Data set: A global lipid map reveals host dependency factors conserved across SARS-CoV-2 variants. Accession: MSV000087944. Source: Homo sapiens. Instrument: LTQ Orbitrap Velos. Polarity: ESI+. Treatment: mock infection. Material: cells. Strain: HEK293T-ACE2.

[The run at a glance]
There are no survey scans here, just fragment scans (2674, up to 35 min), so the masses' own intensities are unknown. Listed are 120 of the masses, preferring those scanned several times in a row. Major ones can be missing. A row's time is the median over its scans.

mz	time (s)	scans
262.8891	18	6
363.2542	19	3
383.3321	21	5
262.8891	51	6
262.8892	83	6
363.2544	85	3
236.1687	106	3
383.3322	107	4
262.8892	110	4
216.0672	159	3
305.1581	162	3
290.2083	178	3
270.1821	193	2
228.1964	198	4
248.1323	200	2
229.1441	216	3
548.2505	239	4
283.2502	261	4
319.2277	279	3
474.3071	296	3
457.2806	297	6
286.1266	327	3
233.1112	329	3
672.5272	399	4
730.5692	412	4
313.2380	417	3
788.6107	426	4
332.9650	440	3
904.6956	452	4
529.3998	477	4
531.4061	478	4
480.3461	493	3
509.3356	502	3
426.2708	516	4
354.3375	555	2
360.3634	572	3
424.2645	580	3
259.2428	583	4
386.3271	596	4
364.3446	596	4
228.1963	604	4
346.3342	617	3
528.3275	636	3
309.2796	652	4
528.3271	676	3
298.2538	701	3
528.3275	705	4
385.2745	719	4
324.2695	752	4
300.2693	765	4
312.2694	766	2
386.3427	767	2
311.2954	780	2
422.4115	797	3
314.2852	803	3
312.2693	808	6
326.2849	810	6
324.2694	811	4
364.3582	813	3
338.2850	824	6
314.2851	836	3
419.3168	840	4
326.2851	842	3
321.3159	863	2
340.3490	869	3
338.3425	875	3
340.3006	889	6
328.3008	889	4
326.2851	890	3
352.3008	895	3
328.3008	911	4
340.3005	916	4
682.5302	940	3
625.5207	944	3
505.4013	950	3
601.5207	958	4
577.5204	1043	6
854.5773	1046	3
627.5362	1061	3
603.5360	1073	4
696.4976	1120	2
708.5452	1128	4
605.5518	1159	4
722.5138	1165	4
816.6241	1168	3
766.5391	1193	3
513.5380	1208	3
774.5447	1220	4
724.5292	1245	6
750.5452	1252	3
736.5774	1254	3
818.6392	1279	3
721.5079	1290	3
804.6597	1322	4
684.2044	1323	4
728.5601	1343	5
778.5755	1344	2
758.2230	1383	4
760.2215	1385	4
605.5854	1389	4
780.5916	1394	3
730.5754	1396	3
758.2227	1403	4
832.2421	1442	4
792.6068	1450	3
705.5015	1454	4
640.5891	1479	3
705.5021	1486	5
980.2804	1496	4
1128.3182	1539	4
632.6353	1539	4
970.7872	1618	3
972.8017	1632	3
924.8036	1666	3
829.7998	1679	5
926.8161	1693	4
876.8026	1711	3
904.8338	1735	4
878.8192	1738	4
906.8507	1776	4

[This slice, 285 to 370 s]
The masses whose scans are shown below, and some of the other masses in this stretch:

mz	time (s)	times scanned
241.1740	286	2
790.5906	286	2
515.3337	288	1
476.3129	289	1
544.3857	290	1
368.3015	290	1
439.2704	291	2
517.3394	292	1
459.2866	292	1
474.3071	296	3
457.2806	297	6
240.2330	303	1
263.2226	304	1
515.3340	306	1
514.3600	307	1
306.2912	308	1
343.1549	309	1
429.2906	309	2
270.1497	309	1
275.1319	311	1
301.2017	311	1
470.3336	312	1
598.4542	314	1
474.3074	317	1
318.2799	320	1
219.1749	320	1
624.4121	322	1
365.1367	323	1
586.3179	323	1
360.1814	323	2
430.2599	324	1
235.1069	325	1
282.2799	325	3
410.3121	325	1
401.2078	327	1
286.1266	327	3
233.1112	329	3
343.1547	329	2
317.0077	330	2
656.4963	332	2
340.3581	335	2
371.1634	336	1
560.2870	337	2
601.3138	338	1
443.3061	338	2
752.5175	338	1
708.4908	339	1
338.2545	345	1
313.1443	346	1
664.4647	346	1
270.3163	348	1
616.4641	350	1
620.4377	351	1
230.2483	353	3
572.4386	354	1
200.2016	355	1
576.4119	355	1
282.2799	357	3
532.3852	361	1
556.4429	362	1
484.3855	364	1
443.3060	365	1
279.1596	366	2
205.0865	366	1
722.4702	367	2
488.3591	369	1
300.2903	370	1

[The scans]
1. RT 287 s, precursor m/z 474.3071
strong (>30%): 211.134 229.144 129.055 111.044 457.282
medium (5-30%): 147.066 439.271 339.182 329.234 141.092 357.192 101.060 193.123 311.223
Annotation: The ion is C24H44NO8+. Confidence 0.97.
Fragment ions:
- 101.060 = C5H9O2+
- 111.044 = C6H7O2+
- 129.055 = C6H9O3+
- 141.092 = C8H13O2+
- 147.066 = C6H11O4+
- 193.123 = C12H17O2+
- 211.134 = C12H19O3+
- 229.144 = C12H21O4+
- 311.223 = C18H31O4+
- 329.234 = C18H33O5+
- 357.192 = C18H29O7+
- 439.271 = C24H39O7+
- 457.282 = C24H41O8+

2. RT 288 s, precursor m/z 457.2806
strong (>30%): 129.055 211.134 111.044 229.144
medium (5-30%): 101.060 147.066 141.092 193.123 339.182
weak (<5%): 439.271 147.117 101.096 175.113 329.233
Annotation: Best ion formula, uncertain: C24H41O8+. Confidence 0.82.
Fragment ions:
- 101.060 = C5H9O2+
- 101.096 = C6H13O+
- 111.044 = C6H7O2+
- 129.055 = C6H9O3+
- 141.092 = C8H13O2+
- 147.066 = C6H11O4+
- 147.117 = C11H15+
- 175.113 = C12H15O+
- 193.123 = C12H17O2+
- 211.134 = C12H19O3+
- 229.144 = C12H21O4+
- 329.233 = C18H33O5+
- 339.182 = C18H27O6+
- 439.271 = C24H39O7+

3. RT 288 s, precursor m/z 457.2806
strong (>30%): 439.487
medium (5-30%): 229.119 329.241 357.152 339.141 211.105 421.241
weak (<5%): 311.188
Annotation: Best ion formula, uncertain: C24H41O8+. This scan alone may not settle the call. Much of the strong signal is not assigned to this ion.

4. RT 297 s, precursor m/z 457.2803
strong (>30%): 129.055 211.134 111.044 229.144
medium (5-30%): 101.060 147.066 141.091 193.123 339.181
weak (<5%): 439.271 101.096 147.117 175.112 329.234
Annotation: Best ion formula, uncertain: C24H41O8+. Confidence 0.82.
Fragment ions:
- 101.060 = C5H9O2+
- 101.096 = C6H13O+
- 111.044 = C6H7O2+
- 129.055 = C6H9O3+
- 141.091 = C8H13O2+
- 147.066 = C6H11O4+
- 193.123 = C12H17O2+
- 211.134 = C12H19O3+
- 229.144 = C12H21O4+
- 339.181 = C18H27O6+
- 439.271 = C24H39O7+

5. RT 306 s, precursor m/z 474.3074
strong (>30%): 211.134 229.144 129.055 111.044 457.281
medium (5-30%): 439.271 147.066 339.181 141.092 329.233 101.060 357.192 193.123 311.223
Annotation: The ion is C24H44NO8+. Confidence 0.97.
Fragment ions:
- 101.060 = C5H9O2+
- 111.044 = C6H7O2+
- 129.055 = C6H9O3+
- 141.092 = C8H13O2+
- 147.066 = C6H11O4+
- 193.123 = C12H17O2+
- 211.134 = C12H19O3+
- 229.144 = C12H21O4+
- 311.223 = C18H31O4+
- 329.233 = C18H33O5+
- 357.192 = C18H29O7+
- 439.271 = C24H39O7+
- 457.281 = C24H41O8+

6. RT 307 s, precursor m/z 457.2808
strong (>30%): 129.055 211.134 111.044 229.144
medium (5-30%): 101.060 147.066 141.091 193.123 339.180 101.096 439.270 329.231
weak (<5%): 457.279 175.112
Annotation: Best ion formula, uncertain: C24H41O8+. Confidence 0.82.
Fragment ions:
- 101.060 = C5H9O2+
- 101.096 = C6H13O+
- 111.044 = C6H7O2+
- 129.055 = C6H9O3+
- 141.091 = C8H13O2+
- 147.066 = C6H11O4+
- 175.112 = C12H15O+
- 193.123 = C12H17O2+
- 211.134 = C12H19O3+
- 229.144 = C12H21O4+
- 339.180 = C18H27O6+
- 439.270 = C24H39O7+
- 457.279 = precursor

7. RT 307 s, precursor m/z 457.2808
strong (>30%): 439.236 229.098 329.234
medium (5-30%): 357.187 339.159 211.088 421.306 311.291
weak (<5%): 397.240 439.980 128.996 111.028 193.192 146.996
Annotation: Best ion formula, uncertain: C24H41O8+. This scan alone may not settle the call. Much of the strong signal is not assigned to this ion.

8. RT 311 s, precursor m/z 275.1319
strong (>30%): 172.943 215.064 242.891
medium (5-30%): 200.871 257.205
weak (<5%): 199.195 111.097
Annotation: Best ion formula, uncertain: C16H20ClN2+. Much of the strong signal is not assigned to this ion.

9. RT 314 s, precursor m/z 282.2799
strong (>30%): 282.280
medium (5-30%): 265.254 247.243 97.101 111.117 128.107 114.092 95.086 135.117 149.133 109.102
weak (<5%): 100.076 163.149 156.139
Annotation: C18H35NO, seen as [M+H]+: FA 18:1 amide. Double-bond position and branching are not determined.
Fragment ions:
- 95.086 = C7H11+
- 97.101 = C7H13+
- 100.076 = C5H10NO+
- 109.102 = C8H13+
- 111.117 = C8H15+
- 114.092 = C6H12NO+
- 128.107 = C7H14NO+
- 135.117 = C10H15+
- 149.133 = C11H17+
- 156.139 = C9H18NO+
- 247.243 = C18H31+
- 265.254 = C18H33O+
- 282.280 = precursor

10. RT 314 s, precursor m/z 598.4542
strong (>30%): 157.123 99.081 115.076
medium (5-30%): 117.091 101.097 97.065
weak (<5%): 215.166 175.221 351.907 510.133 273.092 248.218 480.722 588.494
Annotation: Ion C30H64NO10+, likely [M+NH4]+ of C30H60O10; structure open. Confidence 0.89.
Fragment ions:
- 97.065 = C6H9O+
- 99.081 = C6H11O+
- 101.097 = C6H13O+
- 115.076 = C6H11O2+
- 117.091 = C6H13O2+
- 157.123 = C9H17O2+
Candidates for C30H60O10 [M+NH4]+, with the chance of each:
- 16% C=CCOCC(C)OCC(C)OCC(C)OCC(C)OCC(C)OCC(C)OCC(C)OCC(C)OCC(C)O (in silico)
- 4% C=CCOC(C)COC(C)COC(C)COC(C)COC(C)COC(C)COC(C)COC(C)COC(C)CO (in silico)
- 3% 1,5,9,13,17,21,25,29,33,37-decaoxacyclotetracontane, C1COCCCOCCCOCCCOCCCOCCCOCCCOCCCOCCCOCCCOC1
- 77% none of these

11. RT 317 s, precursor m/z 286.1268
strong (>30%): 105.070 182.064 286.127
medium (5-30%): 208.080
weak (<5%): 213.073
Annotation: Ion C17H20NOS+, likely [M+H]+ of C17H19NOS; structure open. Confidence 0.94. Class: Benzene and substituted derivatives.
Fragment ions:
- 105.070 = C8H9+
- 182.064 = C9H12NOS+
- 208.080 = C11H14NOS+
- 286.127 = precursor

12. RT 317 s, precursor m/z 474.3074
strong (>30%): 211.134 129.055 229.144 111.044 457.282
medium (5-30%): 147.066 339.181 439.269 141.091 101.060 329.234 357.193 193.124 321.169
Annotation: The ion is C24H44NO8+. Confidence 0.97.
Fragment ions:
- 101.060 = C5H9O2+
- 111.044 = C6H7O2+
- 129.055 = C6H9O3+
- 141.091 = C8H13O2+
- 147.066 = C6H11O4+
- 193.124 = C12H17O2+
- 211.134 = C12H19O3+
- 229.144 = C12H21O4+
- 329.234 = C18H33O5+
- 357.193 = C18H29O7+
- 439.269 = C24H39O7+
- 457.282 = C24H41O8+

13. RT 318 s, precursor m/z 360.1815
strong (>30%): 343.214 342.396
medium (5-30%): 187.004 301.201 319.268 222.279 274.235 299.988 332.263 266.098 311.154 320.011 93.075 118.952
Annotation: Best ion formula, uncertain: C20H26NO5+. This scan alone may not settle the call. Much of the strong signal is not assigned to this ion.

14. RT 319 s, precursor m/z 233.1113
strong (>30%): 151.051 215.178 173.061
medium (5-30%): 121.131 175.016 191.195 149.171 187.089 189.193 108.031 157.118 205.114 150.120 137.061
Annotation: The ion is C13H17N2S+. This scan alone may not settle the call. Much of the strong signal is not assigned to this ion.

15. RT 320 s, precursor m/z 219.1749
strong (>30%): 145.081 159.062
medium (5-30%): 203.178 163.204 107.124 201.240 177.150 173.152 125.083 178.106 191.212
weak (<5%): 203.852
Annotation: Best ion formula, uncertain: C15H23O+. Possibly formed in the source. Much of the strong signal is not assigned to this ion.

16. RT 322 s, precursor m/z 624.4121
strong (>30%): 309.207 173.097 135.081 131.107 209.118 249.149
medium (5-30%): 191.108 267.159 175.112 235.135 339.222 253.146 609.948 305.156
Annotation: Candidate ion formulas, none certain: C34H58NO9+, score 0.71. Assuming C34H58NO9+: assigned product ions: 309.207 C18H29O4+, 267.159 C15H23O4+, 249.149 C15H21O3+, 209.118 C12H17O3+, 191.108 C12H15O2+, 175.112 C12H15O+, 173.097 C12H13O+, 135.081 C9H11O+, 131.107 C7H15O2+.

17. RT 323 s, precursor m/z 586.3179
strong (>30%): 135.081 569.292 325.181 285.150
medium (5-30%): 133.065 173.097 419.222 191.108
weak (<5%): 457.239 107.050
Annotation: [M+NH4]+ of C36H40O6; a weak lead is CC(C)(c1ccc(O)cc1)c1ccc(OCC(O)COc2ccc(C(C)(C)c3ccc(OCC4CO4)cc3)cc2)cc1 or something close to it. Confidence 0.50. Class: Benzene and substituted derivatives.
Fragment ions:
- 133.065 = C9H9O+
- 135.081 = C9H11O+
- 173.097 = C12H13O+
- 191.108 = C12H15O2+
- 285.150 = C18H21O3+
- 325.181 = C21H25O3+
- 419.222 = C27H31O4+
- 569.292 = C36H41O6+
Candidates for C36H40O6 [M+NH4]+, with the chance of each:
- 39% CC(C)(c1ccc(O)cc1)c1ccc(OCC(O)COc2ccc(C(C)(C)c3ccc(OCC4CO4)cc3)cc2)cc1
- 32% CC1(C)c2ccc(cc2)OCC(O)COc2ccc(cc2)C(C)(C)c2ccc(cc2)OCC(O)COc2ccc1cc2
- 29% none of these

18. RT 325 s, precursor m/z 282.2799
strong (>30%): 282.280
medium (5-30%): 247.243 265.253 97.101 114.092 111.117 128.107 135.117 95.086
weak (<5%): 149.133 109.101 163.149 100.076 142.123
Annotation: C18H35NO, seen as [M+H]+: FA 18:1 amide.
Fragment ions:
- 95.086 = C7H11+
- 97.101 = C7H13+
- 100.076 = C5H10NO+
- 109.101 = C8H13+
- 111.117 = C8H15+
- 114.092 = C6H12NO+
- 128.107 = C7H14NO+
- 135.117 = C10H15+
- 142.123 = C8H16NO+
- 149.133 = C11H17+
- 247.243 = C18H31+
- 265.253 = C18H33O+
- 282.280 = precursor

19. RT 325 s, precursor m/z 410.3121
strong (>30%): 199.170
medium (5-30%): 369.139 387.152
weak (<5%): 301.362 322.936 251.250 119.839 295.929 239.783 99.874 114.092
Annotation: Candidate ion formulas, none certain: C20H44NO7+, score 0.40.

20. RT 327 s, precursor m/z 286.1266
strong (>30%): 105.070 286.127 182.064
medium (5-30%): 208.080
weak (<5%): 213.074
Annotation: Ion C17H20NOS+, likely [M+H]+ of C17H19NOS; structure open. Confidence 0.94.
Fragment ions:
- 105.070 = C8H9+
- 182.064 = C9H12NOS+
- 208.080 = C11H14NOS+
- 286.127 = precursor

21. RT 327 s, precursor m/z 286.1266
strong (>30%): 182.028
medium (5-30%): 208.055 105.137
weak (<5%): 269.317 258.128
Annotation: The ion is C17H20NOS+. This scan alone may not settle the call. Much of the strong signal is not assigned to this ion.

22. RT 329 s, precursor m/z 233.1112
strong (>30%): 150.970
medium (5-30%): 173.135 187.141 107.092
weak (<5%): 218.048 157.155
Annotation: The ion is C13H17N2S+. This scan alone may not settle the call. Much of the strong signal is not assigned to this ion.

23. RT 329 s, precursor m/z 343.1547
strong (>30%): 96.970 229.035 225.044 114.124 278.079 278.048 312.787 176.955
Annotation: Best ion formula, uncertain: C20H23O5+. This scan alone may not settle the call.

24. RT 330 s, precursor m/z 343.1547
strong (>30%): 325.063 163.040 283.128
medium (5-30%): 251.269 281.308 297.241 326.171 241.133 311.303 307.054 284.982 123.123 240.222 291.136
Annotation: Best ion formula, uncertain: C20H23O5+. Much of the strong signal is not assigned to this ion.

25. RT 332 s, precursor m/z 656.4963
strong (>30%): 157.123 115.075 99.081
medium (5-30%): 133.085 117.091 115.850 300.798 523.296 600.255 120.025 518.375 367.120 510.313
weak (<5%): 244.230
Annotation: Ion C33H70NO11+, likely [M+NH4]+ of C33H66O11; structure open. This scan alone may not settle the call. Confidence 0.90.
Fragment ions:
- 99.081 = C6H11O+
- 115.075 = C6H11O2+
- 117.091 = C6H13O2+
- 157.123 = C9H17O2+
Candidates for C33H66O11 [M+NH4]+, with the chance of each:
- 8% C=CCOC(C)COC(C)COC(C)COC(C)COC(C)COC(C)COC(C)COC(C)COC(C)COC(C)CO (in silico)
- 7% C=CCOCC(C)OCC(C)OCC(C)OCC(C)OCC(C)OCC(C)OCC(C)OCC(C)OCC(C)OCC(C)O (in silico)
- 3% C=CCOCCCOCCCOCCCOCCCOCCCOCCCOCCCOCCCOCCCOCC(C)O
- 3% CCC(C)(C)C(=O)OCC(C)OCC(C)OCC(C)OCC(C)OCC(C)OCC(C)OCC(C)OCC(C)OCC(C)O
- 79% none of these

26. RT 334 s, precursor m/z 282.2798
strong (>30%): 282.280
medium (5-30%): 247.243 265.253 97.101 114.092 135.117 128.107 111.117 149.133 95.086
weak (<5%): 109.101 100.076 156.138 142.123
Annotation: FA 18:1 amide, C18H35NO, [M+H]+ (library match).
Fragment ions:
- 95.086 = C7H11+
- 97.101 = C7H13+
- 100.076 = C5H10NO+
- 109.101 = C8H13+
- 111.117 = C8H15+
- 114.092 = C6H12NO+
- 128.107 = C7H14NO+
- 135.117 = C10H15+
- 142.123 = C8H16NO+
- 149.133 = C11H17+
- 156.138 = C9H18NO+
- 247.243 = C18H31+
- 265.253 = C18H33O+
- 282.280 = precursor

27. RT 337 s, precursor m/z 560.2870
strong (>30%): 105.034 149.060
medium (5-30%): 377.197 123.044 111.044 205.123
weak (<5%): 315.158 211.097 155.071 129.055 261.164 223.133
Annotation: Ion C30H42NO9+, likely [M+NH4]+ of C30H38O9; structure open. Confidence 0.82.
Fragment ions:
- 105.034 = C7H5O+
- 111.044 = C6H7O2+
- 123.044 = C7H7O2+
- 149.060 = C9H9O2+
- 205.123 = C13H17O2+
- 377.197 = C21H29O6+

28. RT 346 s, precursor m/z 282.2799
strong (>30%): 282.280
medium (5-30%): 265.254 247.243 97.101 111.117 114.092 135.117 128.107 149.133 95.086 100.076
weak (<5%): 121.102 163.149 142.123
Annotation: Lipid FA 18:1 amide (C18H35NO, [M+H]+), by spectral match.
Fragment ions:
- 95.086 = C7H11+
- 97.101 = C7H13+
- 100.076 = C5H10NO+
- 111.117 = C8H15+
- 114.092 = C6H12NO+
- 121.102 = C9H13+
- 128.107 = C7H14NO+
- 135.117 = C10H15+
- 142.123 = C8H16NO+
- 149.133 = C11H17+
- 247.243 = C18H31+
- 265.254 = C18H33O+
- 282.280 = precursor

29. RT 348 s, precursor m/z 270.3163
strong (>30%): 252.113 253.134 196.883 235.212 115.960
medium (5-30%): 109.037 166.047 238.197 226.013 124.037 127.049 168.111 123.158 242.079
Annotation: Best ion formula, uncertain: C18H40N+. Much of the strong signal is not assigned to this ion.

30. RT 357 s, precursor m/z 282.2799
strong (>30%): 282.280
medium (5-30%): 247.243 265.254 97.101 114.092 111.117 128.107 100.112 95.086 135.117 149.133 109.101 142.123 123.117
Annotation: C18H35NO, seen as [M+H]+: FA 18:1 amide.
Fragment ions:
- 95.086 = C7H11+
- 97.101 = C7H13+
- 109.101 = C8H13+
- 111.117 = C8H15+
- 114.092 = C6H12NO+
- 123.117 = C9H15+
- 128.107 = C7H14NO+
- 135.117 = C10H15+
- 142.123 = C8H16NO+
- 149.133 = C11H17+
- 247.243 = C18H31+
- 265.254 = C18H33O+
- 282.280 = precursor

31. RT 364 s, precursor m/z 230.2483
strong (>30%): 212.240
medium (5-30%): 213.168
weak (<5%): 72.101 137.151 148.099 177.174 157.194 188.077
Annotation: Best ion formula, uncertain: C14H32NO+.

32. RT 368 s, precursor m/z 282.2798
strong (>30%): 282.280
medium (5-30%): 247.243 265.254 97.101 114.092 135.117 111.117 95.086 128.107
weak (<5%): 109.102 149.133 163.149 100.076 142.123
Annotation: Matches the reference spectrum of FA 18:1 amide: C18H35NO, ion [M+H]+.
Fragment ions:
- 95.086 = C7H11+
- 97.101 = C7H13+
- 100.076 = C5H10NO+
- 109.102 = C8H13+
- 111.117 = C8H15+
- 114.092 = C6H12NO+
- 128.107 = C7H14NO+
- 135.117 = C10H15+
- 142.123 = C8H16NO+
- 149.133 = C11H17+
- 247.243 = C18H31+
- 265.254 = C18H33O+
- 282.280 = precursor

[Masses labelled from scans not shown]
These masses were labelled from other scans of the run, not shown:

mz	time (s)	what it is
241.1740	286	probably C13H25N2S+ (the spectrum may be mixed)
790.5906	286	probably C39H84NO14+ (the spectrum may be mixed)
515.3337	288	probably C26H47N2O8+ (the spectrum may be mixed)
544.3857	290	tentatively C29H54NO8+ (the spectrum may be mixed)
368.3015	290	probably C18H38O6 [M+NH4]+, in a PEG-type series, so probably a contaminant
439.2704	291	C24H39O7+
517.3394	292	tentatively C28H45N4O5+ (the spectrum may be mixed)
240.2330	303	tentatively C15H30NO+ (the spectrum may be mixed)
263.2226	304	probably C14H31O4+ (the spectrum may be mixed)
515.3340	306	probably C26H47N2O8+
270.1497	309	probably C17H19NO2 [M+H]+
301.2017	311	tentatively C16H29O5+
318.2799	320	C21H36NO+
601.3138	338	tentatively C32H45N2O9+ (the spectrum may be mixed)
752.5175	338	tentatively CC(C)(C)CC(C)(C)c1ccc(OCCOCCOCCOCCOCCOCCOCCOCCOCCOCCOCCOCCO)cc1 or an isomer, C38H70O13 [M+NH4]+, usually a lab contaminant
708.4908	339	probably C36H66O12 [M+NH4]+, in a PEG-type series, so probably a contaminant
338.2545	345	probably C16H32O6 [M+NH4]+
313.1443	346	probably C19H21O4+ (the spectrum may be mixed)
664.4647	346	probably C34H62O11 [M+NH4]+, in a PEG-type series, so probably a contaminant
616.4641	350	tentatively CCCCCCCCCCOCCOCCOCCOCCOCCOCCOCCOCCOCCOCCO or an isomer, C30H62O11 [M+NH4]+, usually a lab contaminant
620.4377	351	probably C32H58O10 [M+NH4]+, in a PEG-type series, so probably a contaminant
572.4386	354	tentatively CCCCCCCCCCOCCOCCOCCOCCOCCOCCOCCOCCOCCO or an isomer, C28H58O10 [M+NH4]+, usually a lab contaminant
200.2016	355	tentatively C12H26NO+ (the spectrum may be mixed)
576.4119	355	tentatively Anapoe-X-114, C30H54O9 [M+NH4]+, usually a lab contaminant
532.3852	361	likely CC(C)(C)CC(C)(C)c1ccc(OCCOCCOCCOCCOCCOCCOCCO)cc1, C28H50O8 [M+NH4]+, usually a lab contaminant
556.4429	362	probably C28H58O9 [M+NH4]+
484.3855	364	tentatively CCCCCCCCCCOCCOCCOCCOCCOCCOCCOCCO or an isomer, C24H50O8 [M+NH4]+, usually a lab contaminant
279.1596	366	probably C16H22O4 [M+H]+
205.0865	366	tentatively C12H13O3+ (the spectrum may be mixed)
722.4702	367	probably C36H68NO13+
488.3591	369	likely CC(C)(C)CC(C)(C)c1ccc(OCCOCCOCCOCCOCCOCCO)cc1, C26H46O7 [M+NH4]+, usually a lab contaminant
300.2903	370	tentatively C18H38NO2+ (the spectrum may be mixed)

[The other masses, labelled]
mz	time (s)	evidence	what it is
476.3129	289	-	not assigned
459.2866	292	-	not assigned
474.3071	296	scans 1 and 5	C24H44NO8+
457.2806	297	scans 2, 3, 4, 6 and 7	tentatively C24H41O8+
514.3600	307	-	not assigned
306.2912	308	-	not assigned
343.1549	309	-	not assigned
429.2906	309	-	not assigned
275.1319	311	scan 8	tentatively C16H20ClN2+ (the spectrum may be mixed)
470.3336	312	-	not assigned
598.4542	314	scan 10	probably C30H60O10 [M+NH4]+
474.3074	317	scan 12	C24H44NO8+
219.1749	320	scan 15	tentatively C15H23O+ (the spectrum may be mixed)
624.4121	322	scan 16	not assigned
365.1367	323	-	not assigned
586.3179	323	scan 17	tentatively CC(C)(c1ccc(O)cc1)c1ccc(OCC(O)COc2ccc(C(C)(C)c3ccc(OCC4CO4)cc3)cc2)cc1 or an isomer, C36H40O6 [M+NH4]+, usually a lab contaminant
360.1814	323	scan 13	tentatively C20H26NO5+ (the spectrum may be mixed)
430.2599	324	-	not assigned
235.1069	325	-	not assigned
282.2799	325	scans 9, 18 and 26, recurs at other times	putatively FA 18:1 amide, C18H35NO [M+H]+, usually a lab contaminant (perhaps background, or a peak's tail)
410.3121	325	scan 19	not assigned
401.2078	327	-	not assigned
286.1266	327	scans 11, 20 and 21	probably C17H19NOS [M+H]+
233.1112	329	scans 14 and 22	probably C13H17N2S+ (the spectrum may be mixed)
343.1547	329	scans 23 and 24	tentatively C20H23O5+
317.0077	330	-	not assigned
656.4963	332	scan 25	probably C33H66O11 [M+NH4]+
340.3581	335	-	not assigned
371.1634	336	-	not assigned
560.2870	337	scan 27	probably C30H38O9 [M+NH4]+
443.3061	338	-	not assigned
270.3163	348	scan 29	tentatively C18H40N+ (the spectrum may be mixed)
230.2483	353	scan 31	tentatively C14H32NO+
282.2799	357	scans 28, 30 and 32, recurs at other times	putatively FA 18:1 amide, C18H35NO [M+H]+, usually a lab contaminant (perhaps background, or a peak's tail)
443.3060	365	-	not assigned